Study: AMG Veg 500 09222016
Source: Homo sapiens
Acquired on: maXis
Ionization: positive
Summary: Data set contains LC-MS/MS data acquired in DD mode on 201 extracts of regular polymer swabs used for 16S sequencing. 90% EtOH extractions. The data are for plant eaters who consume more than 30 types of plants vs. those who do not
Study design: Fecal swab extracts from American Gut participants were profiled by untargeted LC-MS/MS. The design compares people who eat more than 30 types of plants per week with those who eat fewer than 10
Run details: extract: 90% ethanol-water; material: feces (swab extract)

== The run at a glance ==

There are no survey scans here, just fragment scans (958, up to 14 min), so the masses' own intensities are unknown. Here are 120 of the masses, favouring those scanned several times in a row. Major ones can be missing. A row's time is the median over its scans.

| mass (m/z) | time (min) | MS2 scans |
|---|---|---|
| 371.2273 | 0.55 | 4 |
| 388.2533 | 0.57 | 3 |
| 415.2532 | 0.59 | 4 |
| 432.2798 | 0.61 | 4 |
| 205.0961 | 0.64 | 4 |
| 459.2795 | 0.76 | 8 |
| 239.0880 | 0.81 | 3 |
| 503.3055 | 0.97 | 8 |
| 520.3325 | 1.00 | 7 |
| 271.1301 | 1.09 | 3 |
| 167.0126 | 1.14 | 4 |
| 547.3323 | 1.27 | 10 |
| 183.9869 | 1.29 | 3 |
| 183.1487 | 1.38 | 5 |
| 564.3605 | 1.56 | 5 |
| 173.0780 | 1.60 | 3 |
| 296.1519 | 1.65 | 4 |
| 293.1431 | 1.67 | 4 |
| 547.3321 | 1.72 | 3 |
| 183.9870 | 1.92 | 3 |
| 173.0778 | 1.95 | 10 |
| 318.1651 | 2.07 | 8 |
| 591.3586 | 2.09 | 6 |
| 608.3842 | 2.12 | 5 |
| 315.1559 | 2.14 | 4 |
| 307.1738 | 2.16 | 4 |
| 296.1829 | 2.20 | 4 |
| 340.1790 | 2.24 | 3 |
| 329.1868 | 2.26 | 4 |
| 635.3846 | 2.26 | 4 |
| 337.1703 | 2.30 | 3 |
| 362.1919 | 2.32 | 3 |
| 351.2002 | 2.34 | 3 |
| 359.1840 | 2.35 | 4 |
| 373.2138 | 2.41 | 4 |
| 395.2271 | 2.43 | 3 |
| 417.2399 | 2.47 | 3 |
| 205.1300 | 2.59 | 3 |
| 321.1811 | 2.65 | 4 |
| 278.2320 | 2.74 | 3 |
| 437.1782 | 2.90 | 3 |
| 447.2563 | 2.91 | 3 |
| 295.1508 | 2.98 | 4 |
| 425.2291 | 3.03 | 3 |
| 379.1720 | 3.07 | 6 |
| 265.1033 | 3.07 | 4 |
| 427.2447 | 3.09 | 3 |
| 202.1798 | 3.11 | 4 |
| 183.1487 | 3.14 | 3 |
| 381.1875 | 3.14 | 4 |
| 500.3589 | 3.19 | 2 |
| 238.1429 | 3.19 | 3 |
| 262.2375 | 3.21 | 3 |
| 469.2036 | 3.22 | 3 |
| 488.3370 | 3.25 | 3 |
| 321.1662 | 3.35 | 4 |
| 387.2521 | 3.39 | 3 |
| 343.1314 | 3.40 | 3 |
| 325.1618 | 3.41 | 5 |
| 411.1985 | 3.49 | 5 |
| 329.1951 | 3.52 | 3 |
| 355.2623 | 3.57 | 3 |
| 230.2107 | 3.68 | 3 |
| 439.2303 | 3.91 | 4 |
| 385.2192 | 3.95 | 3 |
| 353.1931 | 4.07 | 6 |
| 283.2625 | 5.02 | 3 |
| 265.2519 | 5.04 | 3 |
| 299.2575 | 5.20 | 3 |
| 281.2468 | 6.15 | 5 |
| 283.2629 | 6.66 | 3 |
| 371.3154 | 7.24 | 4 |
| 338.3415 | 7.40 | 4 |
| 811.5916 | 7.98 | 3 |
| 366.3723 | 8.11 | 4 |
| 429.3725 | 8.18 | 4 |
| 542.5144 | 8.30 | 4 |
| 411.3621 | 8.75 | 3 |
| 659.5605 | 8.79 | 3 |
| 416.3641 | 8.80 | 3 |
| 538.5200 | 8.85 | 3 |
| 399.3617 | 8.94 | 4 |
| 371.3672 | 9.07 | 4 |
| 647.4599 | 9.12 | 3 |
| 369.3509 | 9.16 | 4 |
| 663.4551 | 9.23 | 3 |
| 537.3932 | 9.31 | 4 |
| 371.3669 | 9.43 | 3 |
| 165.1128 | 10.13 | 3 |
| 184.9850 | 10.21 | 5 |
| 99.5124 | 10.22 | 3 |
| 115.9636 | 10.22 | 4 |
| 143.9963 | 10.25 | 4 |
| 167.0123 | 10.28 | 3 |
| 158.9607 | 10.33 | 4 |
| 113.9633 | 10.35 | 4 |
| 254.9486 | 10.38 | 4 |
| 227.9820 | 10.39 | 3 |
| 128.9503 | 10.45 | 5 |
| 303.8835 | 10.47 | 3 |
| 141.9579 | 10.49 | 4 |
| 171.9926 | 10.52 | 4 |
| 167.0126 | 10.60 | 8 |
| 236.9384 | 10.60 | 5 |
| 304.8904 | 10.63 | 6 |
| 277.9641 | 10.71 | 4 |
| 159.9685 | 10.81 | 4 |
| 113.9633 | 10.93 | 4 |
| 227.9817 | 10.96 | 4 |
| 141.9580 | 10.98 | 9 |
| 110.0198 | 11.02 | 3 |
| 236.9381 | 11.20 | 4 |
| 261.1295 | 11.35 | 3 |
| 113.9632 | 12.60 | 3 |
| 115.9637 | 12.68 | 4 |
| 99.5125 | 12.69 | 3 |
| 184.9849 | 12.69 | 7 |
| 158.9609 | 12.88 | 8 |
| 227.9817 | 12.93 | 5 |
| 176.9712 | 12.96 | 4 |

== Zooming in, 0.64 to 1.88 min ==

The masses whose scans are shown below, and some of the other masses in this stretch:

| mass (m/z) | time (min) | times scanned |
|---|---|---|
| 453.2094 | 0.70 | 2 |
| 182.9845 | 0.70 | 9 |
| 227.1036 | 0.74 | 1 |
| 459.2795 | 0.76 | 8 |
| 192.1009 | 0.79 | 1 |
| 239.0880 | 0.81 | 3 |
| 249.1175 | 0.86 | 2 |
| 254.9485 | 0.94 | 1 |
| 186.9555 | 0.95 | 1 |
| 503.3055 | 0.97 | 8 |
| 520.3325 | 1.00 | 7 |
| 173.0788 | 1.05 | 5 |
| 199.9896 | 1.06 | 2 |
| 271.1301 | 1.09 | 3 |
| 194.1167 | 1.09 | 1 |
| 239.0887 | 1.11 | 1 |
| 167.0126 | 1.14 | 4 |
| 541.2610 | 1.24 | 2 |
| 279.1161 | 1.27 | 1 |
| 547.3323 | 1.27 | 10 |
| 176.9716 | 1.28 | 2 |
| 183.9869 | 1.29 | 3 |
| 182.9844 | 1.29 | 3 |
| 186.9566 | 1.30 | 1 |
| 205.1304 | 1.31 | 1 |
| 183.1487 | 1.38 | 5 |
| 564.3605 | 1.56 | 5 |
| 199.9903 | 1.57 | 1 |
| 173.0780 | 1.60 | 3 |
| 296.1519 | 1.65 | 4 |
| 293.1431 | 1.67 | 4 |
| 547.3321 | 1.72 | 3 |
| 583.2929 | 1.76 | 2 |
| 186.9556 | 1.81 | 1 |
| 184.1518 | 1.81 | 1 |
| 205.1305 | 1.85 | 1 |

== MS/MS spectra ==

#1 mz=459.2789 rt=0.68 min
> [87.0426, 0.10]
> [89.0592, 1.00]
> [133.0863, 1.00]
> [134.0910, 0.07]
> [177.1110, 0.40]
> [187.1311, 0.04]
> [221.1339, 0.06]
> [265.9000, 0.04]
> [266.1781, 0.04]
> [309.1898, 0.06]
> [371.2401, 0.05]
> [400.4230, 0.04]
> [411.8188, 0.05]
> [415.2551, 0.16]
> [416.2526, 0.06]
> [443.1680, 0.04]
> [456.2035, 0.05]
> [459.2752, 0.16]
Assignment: [M+H]+ of C20H42O11, probably decaethylene glycol, OCCOCCOCCOCCOCCOCCOCCOCCOCCOCCO. (p = 0.85). Class: Organooxygen compounds.
Candidates for C20H42O11 [M+H]+, with the chance of each:
- decaethylene glycol, OCCOCCOCCOCCOCCOCCOCCOCCOCCOCCO: 0.85
- something else: 0.15
Assigned peaks:
- 89.0592 = C4H9O2+ (*CCOCCO)
- 133.0863 = C6H13O3+ (*CCOCCOCCO)
- 177.1110 = C8H17O4+ (*CCOCCOCCOCCO)
- 309.1898 = C14H29O7+ (*CCOCCOCCOCCOCCOCCOCCO)
- 415.2551 = C18H39O10+ (loss of C2H4O)
- 459.2752 = C20H43O11+ precursor

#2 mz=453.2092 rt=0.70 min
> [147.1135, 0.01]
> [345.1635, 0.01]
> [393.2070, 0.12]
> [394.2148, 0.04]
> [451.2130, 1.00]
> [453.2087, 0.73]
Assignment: Tentative composition C18H38KO10+. This ion alone may not settle the call.

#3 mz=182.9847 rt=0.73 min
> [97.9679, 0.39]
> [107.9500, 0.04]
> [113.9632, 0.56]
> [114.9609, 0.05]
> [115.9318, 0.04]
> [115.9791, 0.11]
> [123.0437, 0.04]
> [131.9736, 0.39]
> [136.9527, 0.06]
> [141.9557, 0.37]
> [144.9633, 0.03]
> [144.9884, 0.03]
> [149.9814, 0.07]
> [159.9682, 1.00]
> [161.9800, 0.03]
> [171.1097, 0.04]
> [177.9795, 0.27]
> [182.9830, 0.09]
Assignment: Reads as inorganic or metal-containing ion. (p = 0.80)

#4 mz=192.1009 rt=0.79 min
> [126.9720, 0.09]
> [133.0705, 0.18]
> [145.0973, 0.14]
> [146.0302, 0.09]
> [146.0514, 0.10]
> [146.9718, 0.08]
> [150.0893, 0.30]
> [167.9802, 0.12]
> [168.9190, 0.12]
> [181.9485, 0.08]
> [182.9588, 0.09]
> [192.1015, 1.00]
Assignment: Tentative composition C11H14NO2+. A better scan would help confirm this.

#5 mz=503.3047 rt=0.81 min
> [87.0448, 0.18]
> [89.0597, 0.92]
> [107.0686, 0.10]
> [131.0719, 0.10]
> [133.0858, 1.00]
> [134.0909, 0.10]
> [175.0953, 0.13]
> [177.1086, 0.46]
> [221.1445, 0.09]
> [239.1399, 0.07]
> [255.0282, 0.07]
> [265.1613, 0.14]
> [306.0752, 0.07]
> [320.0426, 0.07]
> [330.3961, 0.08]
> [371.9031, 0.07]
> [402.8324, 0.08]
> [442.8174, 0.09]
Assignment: [M+H]+ of C22H46O12, probably undecaethylene glycol, OCCOCCOCCOCCOCCOCCOCCOCCOCCOCCOCCO. (p = 0.79). Class: Organooxygen compounds. A better scan would help confirm this.
Candidates for C22H46O12 [M+H]+, with the chance of each:
- undecaethylene glycol, OCCOCCOCCOCCOCCOCCOCCOCCOCCOCCOCCO: 0.79
- something else: 0.21
Assigned peaks:
- 87.0448 = C4H7O2+
- 89.0597 = C4H9O2+ (*CCOCCO)
- 133.0858 = C6H13O3+ (*CCOCCOCCO)
- 175.0953 = C8H15O4+

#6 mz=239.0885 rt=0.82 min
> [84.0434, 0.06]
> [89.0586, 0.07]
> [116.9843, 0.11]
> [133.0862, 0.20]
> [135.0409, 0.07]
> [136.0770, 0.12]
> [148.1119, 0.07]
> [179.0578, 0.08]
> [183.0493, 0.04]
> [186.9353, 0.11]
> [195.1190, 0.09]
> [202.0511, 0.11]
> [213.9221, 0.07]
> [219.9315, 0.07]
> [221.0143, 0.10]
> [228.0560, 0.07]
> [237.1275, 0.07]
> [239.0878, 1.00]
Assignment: By mass alone: 133.0862 C6H13O3+, 89.0586 C4H9O2+, 84.0434 C4H6NO+.

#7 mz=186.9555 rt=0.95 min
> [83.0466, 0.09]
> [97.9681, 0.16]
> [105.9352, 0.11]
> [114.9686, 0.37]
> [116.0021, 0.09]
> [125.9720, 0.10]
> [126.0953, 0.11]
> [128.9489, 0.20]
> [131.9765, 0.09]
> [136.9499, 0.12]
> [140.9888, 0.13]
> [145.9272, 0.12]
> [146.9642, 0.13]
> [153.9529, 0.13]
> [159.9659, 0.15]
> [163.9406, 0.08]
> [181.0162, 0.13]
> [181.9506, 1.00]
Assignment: Reads as inorganic or metal-containing ion. (p = 0.65)

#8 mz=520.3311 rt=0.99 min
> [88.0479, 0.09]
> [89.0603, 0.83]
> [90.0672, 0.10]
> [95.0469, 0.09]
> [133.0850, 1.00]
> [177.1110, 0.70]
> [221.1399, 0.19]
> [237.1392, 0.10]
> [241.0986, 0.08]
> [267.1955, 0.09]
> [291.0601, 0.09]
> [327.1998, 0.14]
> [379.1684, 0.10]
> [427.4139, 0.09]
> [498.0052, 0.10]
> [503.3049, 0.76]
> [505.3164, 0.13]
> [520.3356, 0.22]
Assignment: Appears at about the same time as scan 5, and the two masses fit one molecule, C22H46O12, as [M+H]+ there and [M+NH4]+ here. [M+NH4]+ of C22H46O12, probably undecaethylene glycol, OCCOCCOCCOCCOCCOCCOCCOCCOCCOCCOCCO. (p = 0.76). Class: Organooxygen compounds.
Candidates for C22H46O12 [M+NH4]+, with the chance of each:
- undecaethylene glycol, OCCOCCOCCOCCOCCOCCOCCOCCOCCOCCOCCO: 0.76
- something else: 0.24
Assigned peaks:
- 89.0603 = C4H9O2+ (*CCOCCO)
- 133.0850 = C6H13O3+ (*CCOCCOCCO)
- 177.1110 = C8H17O4+ (*CCOCCOCCOCCO)
- 221.1399 = C13H19NO2+•
- 267.1955 = C16H27O3+
- 327.1998 = C14H31O8+ (*OCCOCCOCCOCCOCCOCCOCCO)
- 503.3049 = C22H47O12+ (loss of NH3)
- 520.3356 = C22H50NO12+ precursor

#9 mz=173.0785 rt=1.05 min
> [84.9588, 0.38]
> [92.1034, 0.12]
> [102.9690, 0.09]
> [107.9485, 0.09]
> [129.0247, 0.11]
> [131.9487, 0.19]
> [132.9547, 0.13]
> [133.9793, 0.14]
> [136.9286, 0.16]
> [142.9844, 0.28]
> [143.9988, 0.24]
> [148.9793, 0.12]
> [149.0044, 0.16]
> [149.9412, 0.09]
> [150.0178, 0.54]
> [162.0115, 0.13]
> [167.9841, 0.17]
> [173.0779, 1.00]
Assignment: Tentative composition C6H14NaO4+. The call may need more than this one scan. Much of the strong signal is not assigned to this ion.

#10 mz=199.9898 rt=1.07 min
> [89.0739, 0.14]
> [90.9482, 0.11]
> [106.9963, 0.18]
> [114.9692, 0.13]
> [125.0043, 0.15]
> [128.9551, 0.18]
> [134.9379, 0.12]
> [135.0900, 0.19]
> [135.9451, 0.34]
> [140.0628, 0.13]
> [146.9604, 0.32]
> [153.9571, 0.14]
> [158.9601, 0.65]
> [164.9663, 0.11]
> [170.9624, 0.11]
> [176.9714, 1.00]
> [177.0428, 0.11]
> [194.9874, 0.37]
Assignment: Reads as inorganic or metal-containing ion. (p = 0.65)

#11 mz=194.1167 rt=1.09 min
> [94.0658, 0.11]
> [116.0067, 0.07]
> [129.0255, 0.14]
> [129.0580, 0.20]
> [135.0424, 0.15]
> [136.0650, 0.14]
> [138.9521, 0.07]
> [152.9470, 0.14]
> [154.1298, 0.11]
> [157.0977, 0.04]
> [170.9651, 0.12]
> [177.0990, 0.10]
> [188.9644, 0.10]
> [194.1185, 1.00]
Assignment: Losses from the precursor: C3H9N to 135.0424. By mass alone: 94.0658 C6H8N+.

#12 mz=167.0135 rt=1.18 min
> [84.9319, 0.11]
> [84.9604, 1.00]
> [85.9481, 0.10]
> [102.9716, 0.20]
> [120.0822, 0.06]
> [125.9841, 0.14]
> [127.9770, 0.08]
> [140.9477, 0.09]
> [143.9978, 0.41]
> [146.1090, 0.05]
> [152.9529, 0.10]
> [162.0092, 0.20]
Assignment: Reads as inorganic or metal-containing ion. (p = 0.80)

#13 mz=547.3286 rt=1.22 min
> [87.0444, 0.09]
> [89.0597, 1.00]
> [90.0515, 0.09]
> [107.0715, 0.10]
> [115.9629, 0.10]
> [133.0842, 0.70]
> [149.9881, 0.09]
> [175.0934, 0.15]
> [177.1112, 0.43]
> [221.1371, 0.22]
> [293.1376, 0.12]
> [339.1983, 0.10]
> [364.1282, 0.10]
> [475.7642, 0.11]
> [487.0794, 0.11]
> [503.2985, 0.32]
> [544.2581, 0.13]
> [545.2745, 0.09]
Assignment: Tentative composition C28H51O8S+. (p = 0.55).
Candidates for C28H50O8S [M+H]+, with the chance of each:
- CCCCCCCCCCCCOCCOCCOCCOCCOCCOS(=O)(=O)c1ccccc1: 0.15
- something else: 0.85
Assigned peaks:
- 87.0444 = C4H7O2+
- 293.1376 = C16H21O5+
- 339.1983 = C19H31O3S+

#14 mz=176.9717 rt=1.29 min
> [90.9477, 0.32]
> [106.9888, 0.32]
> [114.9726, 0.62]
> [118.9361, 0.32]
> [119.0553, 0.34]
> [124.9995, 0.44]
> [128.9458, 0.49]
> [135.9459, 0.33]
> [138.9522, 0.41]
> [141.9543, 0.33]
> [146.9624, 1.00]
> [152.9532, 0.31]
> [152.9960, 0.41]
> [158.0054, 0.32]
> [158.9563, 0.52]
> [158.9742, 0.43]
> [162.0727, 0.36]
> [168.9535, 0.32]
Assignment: Reads as inorganic or metal-containing ion. (p = 0.65)

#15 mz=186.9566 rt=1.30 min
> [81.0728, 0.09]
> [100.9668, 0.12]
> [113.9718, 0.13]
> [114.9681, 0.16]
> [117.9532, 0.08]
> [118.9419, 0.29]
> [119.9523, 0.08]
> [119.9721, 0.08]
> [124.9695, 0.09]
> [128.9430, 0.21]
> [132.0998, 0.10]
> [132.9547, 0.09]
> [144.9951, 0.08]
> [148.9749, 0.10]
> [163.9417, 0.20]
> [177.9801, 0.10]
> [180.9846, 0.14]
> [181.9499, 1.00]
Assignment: Reads as inorganic or metal-containing ion. (p = 0.65)

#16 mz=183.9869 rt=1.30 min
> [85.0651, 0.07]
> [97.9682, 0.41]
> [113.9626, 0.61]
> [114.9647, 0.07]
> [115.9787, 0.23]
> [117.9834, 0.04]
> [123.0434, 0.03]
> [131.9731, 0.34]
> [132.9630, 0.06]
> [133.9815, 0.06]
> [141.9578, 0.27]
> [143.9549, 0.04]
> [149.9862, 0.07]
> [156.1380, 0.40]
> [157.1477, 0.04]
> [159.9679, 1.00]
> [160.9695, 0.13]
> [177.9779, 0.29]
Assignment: Reads as inorganic or metal-containing ion. (p = 0.80)

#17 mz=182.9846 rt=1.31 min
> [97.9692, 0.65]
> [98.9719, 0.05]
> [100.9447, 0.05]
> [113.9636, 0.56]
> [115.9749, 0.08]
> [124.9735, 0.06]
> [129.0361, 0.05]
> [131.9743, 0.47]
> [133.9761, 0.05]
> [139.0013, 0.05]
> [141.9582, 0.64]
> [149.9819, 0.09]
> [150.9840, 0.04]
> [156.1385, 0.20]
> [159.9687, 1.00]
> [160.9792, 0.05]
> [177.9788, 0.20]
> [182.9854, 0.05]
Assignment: Reads as inorganic or metal-containing ion. (p = 0.80)

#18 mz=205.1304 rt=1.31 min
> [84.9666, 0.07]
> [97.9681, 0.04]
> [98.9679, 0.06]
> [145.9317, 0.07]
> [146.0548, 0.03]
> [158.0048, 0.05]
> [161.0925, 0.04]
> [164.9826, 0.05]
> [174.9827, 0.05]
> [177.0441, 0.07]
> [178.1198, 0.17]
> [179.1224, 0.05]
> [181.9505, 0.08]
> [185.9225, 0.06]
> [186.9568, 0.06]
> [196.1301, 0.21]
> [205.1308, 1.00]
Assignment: Tentative composition C10H18N2NaO+. A better scan would help confirm this.

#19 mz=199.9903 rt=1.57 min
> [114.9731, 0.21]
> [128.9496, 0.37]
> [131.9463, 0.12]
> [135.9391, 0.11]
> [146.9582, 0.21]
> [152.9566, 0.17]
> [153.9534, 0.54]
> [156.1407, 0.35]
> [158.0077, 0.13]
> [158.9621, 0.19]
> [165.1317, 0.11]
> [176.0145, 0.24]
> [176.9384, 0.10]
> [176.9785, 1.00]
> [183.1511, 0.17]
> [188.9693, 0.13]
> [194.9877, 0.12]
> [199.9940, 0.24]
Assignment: Reads as inorganic or metal-containing ion. (p = 0.65)

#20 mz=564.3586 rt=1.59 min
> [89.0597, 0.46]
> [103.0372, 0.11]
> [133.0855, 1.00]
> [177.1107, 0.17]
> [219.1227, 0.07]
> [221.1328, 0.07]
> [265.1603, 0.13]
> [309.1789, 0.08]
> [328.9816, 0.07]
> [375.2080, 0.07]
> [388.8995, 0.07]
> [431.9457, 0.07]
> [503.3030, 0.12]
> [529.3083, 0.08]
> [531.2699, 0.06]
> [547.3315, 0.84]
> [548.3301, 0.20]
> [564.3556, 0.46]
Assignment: [M+NH4]+ of C24H50O13, probably dodecaethylene glycol, OCCOCCOCCOCCOCCOCCOCCOCCOCCOCCOCCOCCO. (p = 0.85).
Candidates for C24H50O13 [M+NH4]+, with the chance of each:
- dodecaethylene glycol, OCCOCCOCCOCCOCCOCCOCCOCCOCCOCCOCCOCCO: 0.85
- something else: 0.15
Assigned peaks:
- 89.0597 = C4H9O2+ (*CCOCCO)
- 133.0855 = C6H13O3+ (*CCOCCOCCO)
- 177.1107 = C8H17O4+ (*CCOCCOCCOCCO)
- 219.1227 = C10H19O5+
- 221.1328 = C17H17+
- 503.3030 = C22H47O12+ (*OCCOCCOCCOCCOCCOCCOCCOCCOCCOCCOCCO)
- 547.3315 = C24H51O13+ (loss of NH3)
- 564.3556 = C24H54NO13+ precursor

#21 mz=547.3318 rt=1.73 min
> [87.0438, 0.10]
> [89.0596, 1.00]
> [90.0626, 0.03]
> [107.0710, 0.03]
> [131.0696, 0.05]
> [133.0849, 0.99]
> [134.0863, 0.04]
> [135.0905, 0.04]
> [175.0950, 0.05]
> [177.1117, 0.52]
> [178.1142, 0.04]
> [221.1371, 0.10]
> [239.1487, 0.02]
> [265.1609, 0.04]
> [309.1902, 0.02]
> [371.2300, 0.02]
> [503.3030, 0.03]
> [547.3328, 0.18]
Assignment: [M+H]+ of C24H50O13, probably dodecaethylene glycol, OCCOCCOCCOCCOCCOCCOCCOCCOCCOCCOCCOCCO. (p = 0.71). Class: Organooxygen compounds.
Candidates for C24H50O13 [M+H]+, with the chance of each:
- dodecaethylene glycol, OCCOCCOCCOCCOCCOCCOCCOCCOCCOCCOCCOCCO: 0.71
- something else: 0.29
Assigned peaks:
- 87.0438 = C4H7O2+
- 89.0596 = C4H9O2+ (*CCOCCO)
- 131.0696 = C6H11O3+
- 133.0849 = C6H13O3+ (*CCOCCOCCO)
- 175.0950 = C8H15O4+
- 177.1117 = C8H17O4+ (*CCOCCOCCOCCO)
- 221.1371 = C10H21O5+ (*CCOCCOCCOCCOCCO)
- 547.3328 = C24H51O13+ precursor

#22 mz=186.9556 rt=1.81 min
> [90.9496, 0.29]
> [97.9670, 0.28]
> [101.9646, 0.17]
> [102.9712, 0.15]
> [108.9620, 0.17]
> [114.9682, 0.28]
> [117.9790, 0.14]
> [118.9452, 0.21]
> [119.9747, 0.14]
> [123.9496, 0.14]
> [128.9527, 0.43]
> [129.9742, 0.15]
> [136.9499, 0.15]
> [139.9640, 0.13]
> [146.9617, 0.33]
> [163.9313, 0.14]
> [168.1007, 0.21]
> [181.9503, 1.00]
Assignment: Reads as inorganic or metal-containing ion. (p = 0.65)

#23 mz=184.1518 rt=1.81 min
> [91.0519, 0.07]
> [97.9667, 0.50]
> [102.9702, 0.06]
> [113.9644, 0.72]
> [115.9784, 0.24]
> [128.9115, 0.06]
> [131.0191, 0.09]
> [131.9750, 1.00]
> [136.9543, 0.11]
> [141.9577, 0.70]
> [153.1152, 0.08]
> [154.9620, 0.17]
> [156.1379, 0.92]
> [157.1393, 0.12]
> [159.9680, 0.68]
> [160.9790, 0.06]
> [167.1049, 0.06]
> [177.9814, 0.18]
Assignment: Reads as inorganic or metal-containing ion. (p = 0.80)

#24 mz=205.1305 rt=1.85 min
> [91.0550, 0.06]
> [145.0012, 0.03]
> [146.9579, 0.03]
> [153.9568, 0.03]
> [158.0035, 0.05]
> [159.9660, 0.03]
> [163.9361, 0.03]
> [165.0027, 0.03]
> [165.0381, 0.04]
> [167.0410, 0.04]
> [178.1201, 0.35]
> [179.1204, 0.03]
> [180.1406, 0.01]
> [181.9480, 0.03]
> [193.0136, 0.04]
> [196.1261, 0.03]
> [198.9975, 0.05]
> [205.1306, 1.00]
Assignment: Ion formula C10H18N2NaO+; adduct and structure open. A better scan would help confirm this. (p = 0.93).
Assigned peaks:
- 178.1201 = C9H17NNaO+ (loss of HCN)
- 205.1306 = C10H18N2NaO+ precursor

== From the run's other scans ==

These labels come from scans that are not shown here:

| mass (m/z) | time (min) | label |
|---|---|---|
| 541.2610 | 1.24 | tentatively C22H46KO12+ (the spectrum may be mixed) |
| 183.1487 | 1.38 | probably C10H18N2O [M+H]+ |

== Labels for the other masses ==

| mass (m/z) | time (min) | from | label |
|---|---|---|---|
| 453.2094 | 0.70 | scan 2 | tentatively C18H38KO10+ |
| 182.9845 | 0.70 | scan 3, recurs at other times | probably an inorganic or metal-containing ion (perhaps background, or a peak's tail) |
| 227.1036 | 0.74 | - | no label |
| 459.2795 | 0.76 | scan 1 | likely decaethylene glycol, C20H42O11 [M+H]+, usually a lab contaminant |
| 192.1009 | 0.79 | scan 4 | tentatively C11H14NO2+ |
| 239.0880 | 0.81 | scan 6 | no label |
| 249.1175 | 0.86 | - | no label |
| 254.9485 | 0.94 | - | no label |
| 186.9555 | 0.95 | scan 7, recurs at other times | probably an inorganic or metal-containing ion (perhaps background, or a peak's tail) |
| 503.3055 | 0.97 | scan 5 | likely undecaethylene glycol, C22H46O12 [M+H]+, usually a lab contaminant |
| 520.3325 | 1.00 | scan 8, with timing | probably [M+NH4]+ of the molecule that gives 503.3055 (likely undecaethylene glycol), usually a lab contaminant |
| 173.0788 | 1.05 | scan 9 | tentatively C6H14NaO4+ (the spectrum may be mixed) |
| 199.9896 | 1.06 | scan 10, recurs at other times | probably an inorganic or metal-containing ion (perhaps background, or a peak's tail) |
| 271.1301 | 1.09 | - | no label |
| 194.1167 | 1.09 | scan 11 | no label |
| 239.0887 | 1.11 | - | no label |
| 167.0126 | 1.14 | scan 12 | probably an inorganic or metal-containing ion |
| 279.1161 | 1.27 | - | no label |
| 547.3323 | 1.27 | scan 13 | tentatively C28H51O8S+, in a PEG-type series, so probably a contaminant |
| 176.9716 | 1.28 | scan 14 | probably an inorganic or metal-containing ion |
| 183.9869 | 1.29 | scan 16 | probably an inorganic or metal-containing ion |
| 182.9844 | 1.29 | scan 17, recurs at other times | probably an inorganic or metal-containing ion (perhaps background, or a peak's tail) |
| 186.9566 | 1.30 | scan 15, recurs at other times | probably an inorganic or metal-containing ion (perhaps background, or a peak's tail) |
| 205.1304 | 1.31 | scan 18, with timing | probably [M+Na]+ of the molecule that gives 183.1487 (C10H18N2O) |
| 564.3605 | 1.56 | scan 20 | likely dodecaethylene glycol, C24H50O13 [M+NH4]+, usually a lab contaminant |
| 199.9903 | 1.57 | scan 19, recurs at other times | probably an inorganic or metal-containing ion (perhaps background, or a peak's tail) |
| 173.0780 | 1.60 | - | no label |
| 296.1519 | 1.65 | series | probably a PEG-type polymer or detergent, one of a series 44.026 Da apart in neutral mass |
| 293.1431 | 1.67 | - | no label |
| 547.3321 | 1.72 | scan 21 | likely dodecaethylene glycol, C24H50O13 [M+H]+, usually a lab contaminant |
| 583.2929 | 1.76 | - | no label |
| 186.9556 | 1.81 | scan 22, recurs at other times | probably an inorganic or metal-containing ion (perhaps background, or a peak's tail) |
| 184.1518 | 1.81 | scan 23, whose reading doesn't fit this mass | no label |
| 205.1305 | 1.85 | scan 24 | probably C10H18N2NaO+ |

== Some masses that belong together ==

- At 0.97 min, 2 masses probably come from one molecule, likely undecaethylene glycol (C22H46O12), usually a lab contaminant: 503.3055 [M+H]+ and 520.3325 [M+NH4]+.
- At 1.38 min, 2 masses probably come from one molecule, C10H18N2O: 183.1487 [M+H]+ and 205.1304 [M+Na]+.